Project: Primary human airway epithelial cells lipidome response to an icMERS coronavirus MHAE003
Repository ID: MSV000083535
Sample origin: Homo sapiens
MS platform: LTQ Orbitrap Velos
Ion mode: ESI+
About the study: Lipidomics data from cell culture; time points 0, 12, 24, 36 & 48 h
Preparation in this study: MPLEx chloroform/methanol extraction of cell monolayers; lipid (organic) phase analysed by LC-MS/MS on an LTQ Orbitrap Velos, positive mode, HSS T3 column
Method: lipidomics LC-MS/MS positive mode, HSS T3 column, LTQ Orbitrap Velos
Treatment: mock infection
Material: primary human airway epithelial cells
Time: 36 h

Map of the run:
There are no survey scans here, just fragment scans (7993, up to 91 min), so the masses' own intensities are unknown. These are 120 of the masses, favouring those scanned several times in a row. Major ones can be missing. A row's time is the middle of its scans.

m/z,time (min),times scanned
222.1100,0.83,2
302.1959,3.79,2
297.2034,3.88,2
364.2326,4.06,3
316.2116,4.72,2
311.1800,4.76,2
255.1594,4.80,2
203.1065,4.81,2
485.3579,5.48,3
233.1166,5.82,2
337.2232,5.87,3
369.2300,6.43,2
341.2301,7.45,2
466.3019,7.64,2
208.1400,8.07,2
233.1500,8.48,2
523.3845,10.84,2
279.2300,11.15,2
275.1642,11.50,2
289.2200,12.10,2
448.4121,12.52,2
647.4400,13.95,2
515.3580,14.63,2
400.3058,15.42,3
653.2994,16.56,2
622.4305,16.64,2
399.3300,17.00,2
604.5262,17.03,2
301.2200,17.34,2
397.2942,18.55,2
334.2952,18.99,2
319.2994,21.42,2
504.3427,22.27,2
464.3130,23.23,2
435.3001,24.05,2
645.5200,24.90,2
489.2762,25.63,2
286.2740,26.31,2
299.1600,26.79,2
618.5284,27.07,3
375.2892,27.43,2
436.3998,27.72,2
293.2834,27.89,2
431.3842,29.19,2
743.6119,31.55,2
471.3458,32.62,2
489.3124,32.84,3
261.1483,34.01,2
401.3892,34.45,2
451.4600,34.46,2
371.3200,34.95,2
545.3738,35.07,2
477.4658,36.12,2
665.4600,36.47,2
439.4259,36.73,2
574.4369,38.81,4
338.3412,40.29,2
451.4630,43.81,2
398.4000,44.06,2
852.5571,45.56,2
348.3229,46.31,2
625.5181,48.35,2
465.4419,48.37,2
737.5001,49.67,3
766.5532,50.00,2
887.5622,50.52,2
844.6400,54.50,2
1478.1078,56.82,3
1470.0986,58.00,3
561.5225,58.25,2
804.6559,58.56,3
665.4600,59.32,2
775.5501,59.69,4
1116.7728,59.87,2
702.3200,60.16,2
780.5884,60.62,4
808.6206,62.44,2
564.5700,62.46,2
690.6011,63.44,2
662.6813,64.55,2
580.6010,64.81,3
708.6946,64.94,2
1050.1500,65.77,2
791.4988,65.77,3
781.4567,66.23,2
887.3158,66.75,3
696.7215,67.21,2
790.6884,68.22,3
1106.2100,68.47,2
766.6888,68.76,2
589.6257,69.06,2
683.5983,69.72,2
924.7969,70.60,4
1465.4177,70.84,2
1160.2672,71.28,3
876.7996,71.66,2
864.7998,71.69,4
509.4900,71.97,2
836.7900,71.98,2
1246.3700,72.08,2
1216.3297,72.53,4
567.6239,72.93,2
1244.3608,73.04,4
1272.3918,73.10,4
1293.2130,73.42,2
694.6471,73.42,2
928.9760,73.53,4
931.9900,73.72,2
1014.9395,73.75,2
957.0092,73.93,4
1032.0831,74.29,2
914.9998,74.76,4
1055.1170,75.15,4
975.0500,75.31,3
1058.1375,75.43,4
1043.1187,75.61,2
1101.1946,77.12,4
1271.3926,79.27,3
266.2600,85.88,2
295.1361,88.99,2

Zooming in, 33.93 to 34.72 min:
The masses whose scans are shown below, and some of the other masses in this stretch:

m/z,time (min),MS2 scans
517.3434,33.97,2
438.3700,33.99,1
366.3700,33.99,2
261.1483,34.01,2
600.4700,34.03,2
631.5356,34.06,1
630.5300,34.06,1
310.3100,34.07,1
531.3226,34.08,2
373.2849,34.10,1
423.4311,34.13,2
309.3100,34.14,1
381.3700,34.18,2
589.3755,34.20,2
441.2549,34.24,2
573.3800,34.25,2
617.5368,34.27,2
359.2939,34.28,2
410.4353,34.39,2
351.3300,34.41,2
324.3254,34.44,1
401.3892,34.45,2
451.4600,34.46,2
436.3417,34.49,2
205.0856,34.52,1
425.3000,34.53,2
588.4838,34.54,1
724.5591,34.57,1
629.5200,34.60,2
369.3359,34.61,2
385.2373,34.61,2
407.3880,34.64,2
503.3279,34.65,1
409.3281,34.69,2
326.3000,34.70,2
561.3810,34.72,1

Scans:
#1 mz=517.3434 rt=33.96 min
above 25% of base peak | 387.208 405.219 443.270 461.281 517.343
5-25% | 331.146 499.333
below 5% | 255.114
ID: Losses from the precursor: C4H8 to 461.281. Formula candidates: C31H50O4P+, score 0.33; C33H45N2O3+, score 0.11.

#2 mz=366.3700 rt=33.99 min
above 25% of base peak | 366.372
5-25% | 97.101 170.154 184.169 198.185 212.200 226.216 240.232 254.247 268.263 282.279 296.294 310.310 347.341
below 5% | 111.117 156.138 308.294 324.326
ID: C24H48NO+; most likely C24H47NO as [M+H]+. No structure assigned. Class: Fatty Acyls.
Fragment ions:
  97.101 C7H13+
  111.117 C8H15+
  156.138 C9H18NO+
  170.154 C10H20NO+
  184.169 C11H22NO+
  198.185 C12H24NO+
  212.200 C13H26NO+
  226.216 C14H28NO+
  240.232 C15H30NO+
  254.247 C16H32NO+
  268.263 C17H34NO+ loss of C7H14
  282.279 C18H36NO+ loss of C6H12
  296.294 C19H38NO+ loss of C5H10
  308.294 C20H38NO+ loss of C4H10
  310.310 C20H40NO+ loss of C4H8
  324.326 C21H42NO+ loss of C3H6
  366.372 precursor

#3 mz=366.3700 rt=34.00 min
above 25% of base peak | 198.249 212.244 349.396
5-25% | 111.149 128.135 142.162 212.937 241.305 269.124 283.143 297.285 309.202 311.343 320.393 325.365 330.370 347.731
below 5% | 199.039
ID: Composition C24H48NO+; not identified further. This scan alone may not settle the call. Some main peaks are unassigned, so the spectrum may be mixed.

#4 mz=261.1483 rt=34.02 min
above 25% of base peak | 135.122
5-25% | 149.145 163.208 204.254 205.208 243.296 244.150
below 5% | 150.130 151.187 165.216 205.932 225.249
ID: Composition C16H21O3+; not identified further. This scan alone may not settle the call. Some main peaks are unassigned, so the spectrum may be mixed.

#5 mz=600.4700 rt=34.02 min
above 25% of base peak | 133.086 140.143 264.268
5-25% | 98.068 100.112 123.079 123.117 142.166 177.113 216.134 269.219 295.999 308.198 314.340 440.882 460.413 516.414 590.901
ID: Tentatively the lipid CerP 34:1;O2 (C34H68NO6P, [M+H-H2O]+). This scan alone may not settle the call.
Fragment ions:
  100.112 C6H14N+
  123.079 C8H11O+
  123.117 C9H15+
  140.143 C9H18N+
  264.268 C18H34N+
  314.340 C20H44NO+
  460.413 C30H54NO2+
  516.414 C29H59NO4P+ loss of C5H8O

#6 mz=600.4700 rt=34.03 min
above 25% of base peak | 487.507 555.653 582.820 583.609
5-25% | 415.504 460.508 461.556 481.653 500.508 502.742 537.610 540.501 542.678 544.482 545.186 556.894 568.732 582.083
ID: Ion formula probably C34H67NO5P+. This scan alone may not settle the call.

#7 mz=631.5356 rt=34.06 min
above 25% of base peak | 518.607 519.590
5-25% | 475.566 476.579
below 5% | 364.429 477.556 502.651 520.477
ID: Likely inorganic or metal-containing ion. This scan alone may not settle the call.

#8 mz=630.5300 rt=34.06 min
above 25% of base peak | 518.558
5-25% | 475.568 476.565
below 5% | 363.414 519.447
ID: Likely inorganic or metal-containing ion. This scan alone may not settle the call.

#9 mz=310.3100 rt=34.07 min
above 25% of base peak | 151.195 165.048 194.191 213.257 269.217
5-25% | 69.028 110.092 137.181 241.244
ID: C20H40NO+; most likely C20H39NO as [M+H]+. No structure assigned. Some main peaks are unassigned, so the spectrum may be mixed.

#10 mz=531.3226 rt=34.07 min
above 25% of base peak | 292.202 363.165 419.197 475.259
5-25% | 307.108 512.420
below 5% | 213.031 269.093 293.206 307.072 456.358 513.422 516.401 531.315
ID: Ion formula probably C31H48O5P+.
Fragment ions:
  213.031 C9H10O4P+
  307.108 C16H20O4P+
  419.197 C23H32O5P+
  475.259 C27H40O5P+ loss of C4H8

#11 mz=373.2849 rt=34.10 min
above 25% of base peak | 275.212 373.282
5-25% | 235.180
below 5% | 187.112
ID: C23H37N2O2+; most likely C23H36N2O2 as [M+H]+. No structure assigned.
Fragment ions:
  235.180 C14H23N2O+
  275.212 C17H27N2O+ loss of C6H10O
  373.282 precursor

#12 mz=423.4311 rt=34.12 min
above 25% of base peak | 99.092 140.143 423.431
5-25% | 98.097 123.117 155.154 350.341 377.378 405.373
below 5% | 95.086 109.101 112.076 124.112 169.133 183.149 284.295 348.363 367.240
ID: Tentatively N-(2,2,6,6-tetramethylpiperidin-4-yl)octadecanamide, CCCCCCCCCCCCCCCCCC(=O)NC1CC(C)(C)NC(C)(C)C1 or a related isomer (C27H54N2O, [M+H]+).
Fragment ions:
  98.097 C6H12N+
  99.092 C5H11N2+
  112.076 C6H10NO+
  123.117 C9H15+
  140.143 C9H18N+
  155.154 C9H19N2+
  169.133 C9H17N2O+
  183.149 C10H19N2O+
  284.295 C18H38NO+
  350.341 C23H44NO+ loss of C4H11N
  377.378 C26H49O+ loss of CH6N2
  423.431 precursor

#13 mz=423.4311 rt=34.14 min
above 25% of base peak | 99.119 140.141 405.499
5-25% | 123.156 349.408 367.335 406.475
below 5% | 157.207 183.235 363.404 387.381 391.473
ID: Ion formula probably C27H55N2O+. This scan alone may not settle the call. Some main peaks are unassigned, so the spectrum may be mixed.

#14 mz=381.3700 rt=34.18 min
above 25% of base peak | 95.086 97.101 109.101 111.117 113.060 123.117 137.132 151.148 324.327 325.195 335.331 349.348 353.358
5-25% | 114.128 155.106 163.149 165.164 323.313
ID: Ion formula probably C25H49O2+.
Fragment ions:
  95.086 C7H11+
  97.101 C7H13+
  109.101 C8H13+
  111.117 C8H15+
  113.060 C6H9O2+
  123.117 C9H15+
  137.132 C10H17+
  151.148 C11H19+
  155.106 C9H15O2+
  163.149 C12H19+
  165.164 C12H21+
  335.331 C23H43O+ loss of C2H6O
  349.348 C24H45O+ loss of CH4O

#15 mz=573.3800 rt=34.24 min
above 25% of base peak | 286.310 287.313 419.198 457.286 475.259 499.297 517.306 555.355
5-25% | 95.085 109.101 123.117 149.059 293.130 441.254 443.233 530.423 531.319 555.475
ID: Low-mass fragments fit 123.117 C9H15+, 109.101 C8H13+, 95.085 C7H11+.

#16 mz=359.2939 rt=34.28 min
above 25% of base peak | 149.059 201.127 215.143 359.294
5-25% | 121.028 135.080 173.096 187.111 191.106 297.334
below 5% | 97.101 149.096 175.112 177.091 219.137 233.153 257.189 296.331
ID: Ion formula probably C24H39O2+. The call may need more than this one scan.
Fragment ions:
  97.101 C7H13+
  121.028 C7H5O2+
  135.080 C9H11O+
  149.059 C9H9O2+
  149.096 C10H13O+
  173.096 C12H13O+
  175.112 C12H15O+
  177.091 C11H13O2+
  187.111 C13H15O+
  191.106 C12H15O2+
  201.127 C14H17O+
  215.143 C15H19O+
  219.137 C14H19O2+
  233.153 C15H21O2+
  257.189 C18H25O+
  359.294 precursor

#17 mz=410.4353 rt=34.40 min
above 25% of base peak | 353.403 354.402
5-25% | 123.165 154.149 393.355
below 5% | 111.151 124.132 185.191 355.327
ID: C27H56NO+; most likely C27H55NO as [M+H]+. No structure assigned. This scan alone may not settle the call.

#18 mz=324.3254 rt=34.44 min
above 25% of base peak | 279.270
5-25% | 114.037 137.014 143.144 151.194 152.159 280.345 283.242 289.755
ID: Ion formula probably C21H42NO+.
Fragment ions:
  143.144 C9H19O+
  279.270 C19H35O+ loss of C2H7N

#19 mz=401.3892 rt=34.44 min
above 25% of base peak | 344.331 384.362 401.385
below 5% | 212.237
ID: C27H49N2+; most likely C27H48N2 as [M+H]+. No structure assigned.
Fragment ions:
  344.331 C24H42N+ loss of C3H7N
  384.362 C27H46N+ loss of NH3
  401.385 precursor

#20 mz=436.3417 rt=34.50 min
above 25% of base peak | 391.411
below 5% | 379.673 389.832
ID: Ion formula probably C26H46NO4+. Some main peaks are unassigned, so the spectrum may be mixed.

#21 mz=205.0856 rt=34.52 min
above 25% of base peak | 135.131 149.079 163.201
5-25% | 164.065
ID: Ion formula probably C12H13O3+. Some main peaks are unassigned, so the spectrum may be mixed.

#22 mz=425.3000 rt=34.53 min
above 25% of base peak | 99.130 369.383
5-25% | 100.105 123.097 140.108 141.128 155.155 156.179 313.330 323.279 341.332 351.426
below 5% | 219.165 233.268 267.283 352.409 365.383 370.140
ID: Low-mass fragments fit 155.155 C9H19N2+, 141.128 C9H17O+, 140.108 C8H14NO+.

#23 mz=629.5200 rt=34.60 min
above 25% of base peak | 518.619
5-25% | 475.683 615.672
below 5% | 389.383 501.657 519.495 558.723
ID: Likely inorganic or metal-containing ion. This scan alone may not settle the call.

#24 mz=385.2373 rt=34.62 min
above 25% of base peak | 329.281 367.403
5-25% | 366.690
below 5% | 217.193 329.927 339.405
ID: Composition C24H33O4+; not identified further. This scan alone may not settle the call. Some main peaks are unassigned, so the spectrum may be mixed.

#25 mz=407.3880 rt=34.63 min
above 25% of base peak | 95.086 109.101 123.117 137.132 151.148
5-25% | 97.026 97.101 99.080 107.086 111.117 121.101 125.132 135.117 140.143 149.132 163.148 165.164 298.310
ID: C27H51O2+; most likely C27H50O2 as [M+H]+. No structure assigned.
Fragment ions:
  95.086 C7H11+
  97.101 C7H13+
  99.080 C6H11O+
  107.086 C8H11+
  109.101 C8H13+
  111.117 C8H15+
  121.101 C9H13+
  123.117 C9H15+
  125.132 C9H17+
  135.117 C10H15+
  137.132 C10H17+
  149.132 C11H17+
  151.148 C11H19+
  163.148 C12H19+
  165.164 C12H21+

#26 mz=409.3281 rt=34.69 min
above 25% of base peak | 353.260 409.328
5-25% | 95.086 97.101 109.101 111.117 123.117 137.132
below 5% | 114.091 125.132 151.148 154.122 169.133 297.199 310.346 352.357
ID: Low-mass fragments fit 137.132 C10H17+, 123.117 C9H15+, 111.117 C8H15+, 109.101 C8H13+, 97.101 C7H13+, 95.086 C7H11+.

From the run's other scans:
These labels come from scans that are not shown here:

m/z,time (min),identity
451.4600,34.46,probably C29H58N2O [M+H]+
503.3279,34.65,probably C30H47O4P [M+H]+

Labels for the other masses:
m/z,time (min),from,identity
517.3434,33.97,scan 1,not assigned
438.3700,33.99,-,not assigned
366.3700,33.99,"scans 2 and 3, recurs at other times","probably C24H47NO [M+H]+ (perhaps background, or a peak's tail)"
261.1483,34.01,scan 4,probably C16H21O3+ (the spectrum may be mixed)
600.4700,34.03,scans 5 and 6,"tentatively CerP 34:1;O2, C34H68NO6P [M+H-H2O]+"
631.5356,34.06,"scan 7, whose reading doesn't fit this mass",not assigned
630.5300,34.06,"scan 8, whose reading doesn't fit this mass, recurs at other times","not assigned (perhaps background, or a peak's tail)"
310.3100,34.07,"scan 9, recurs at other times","probably C20H39NO [M+H]+ (the spectrum may be mixed) (perhaps background, or a peak's tail)"
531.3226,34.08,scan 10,tentatively C31H48O5P+
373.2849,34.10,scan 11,probably C23H36N2O2 [M+H]+
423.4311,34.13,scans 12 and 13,"tentatively N-(2,2,6,6-tetramethylpiperidin-4-yl)octadecanamide or an isomer, C27H54N2O [M+H]+, usually a lab contaminant"
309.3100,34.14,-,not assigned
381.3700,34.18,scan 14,tentatively C25H49O2+
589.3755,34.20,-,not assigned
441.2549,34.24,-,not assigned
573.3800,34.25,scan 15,not assigned
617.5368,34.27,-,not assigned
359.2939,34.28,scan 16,tentatively C24H39O2+
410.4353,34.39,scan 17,probably C27H55NO [M+H]+
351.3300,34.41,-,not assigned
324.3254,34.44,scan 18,tentatively C21H42NO+
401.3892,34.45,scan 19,probably C27H48N2 [M+H]+
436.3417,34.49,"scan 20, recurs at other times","tentatively C26H46NO4+ (the spectrum may be mixed) (perhaps background, or a peak's tail)"
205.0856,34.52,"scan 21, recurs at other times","tentatively C12H13O3+ (the spectrum may be mixed) (perhaps background, or a peak's tail)"
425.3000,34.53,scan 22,not assigned
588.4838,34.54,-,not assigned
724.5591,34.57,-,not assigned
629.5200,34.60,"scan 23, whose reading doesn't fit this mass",not assigned
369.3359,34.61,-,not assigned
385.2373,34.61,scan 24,probably C24H33O4+ (the spectrum may be mixed)
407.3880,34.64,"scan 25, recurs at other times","probably C27H50O2 [M+H]+ (perhaps background, or a peak's tail)"
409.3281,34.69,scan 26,not assigned
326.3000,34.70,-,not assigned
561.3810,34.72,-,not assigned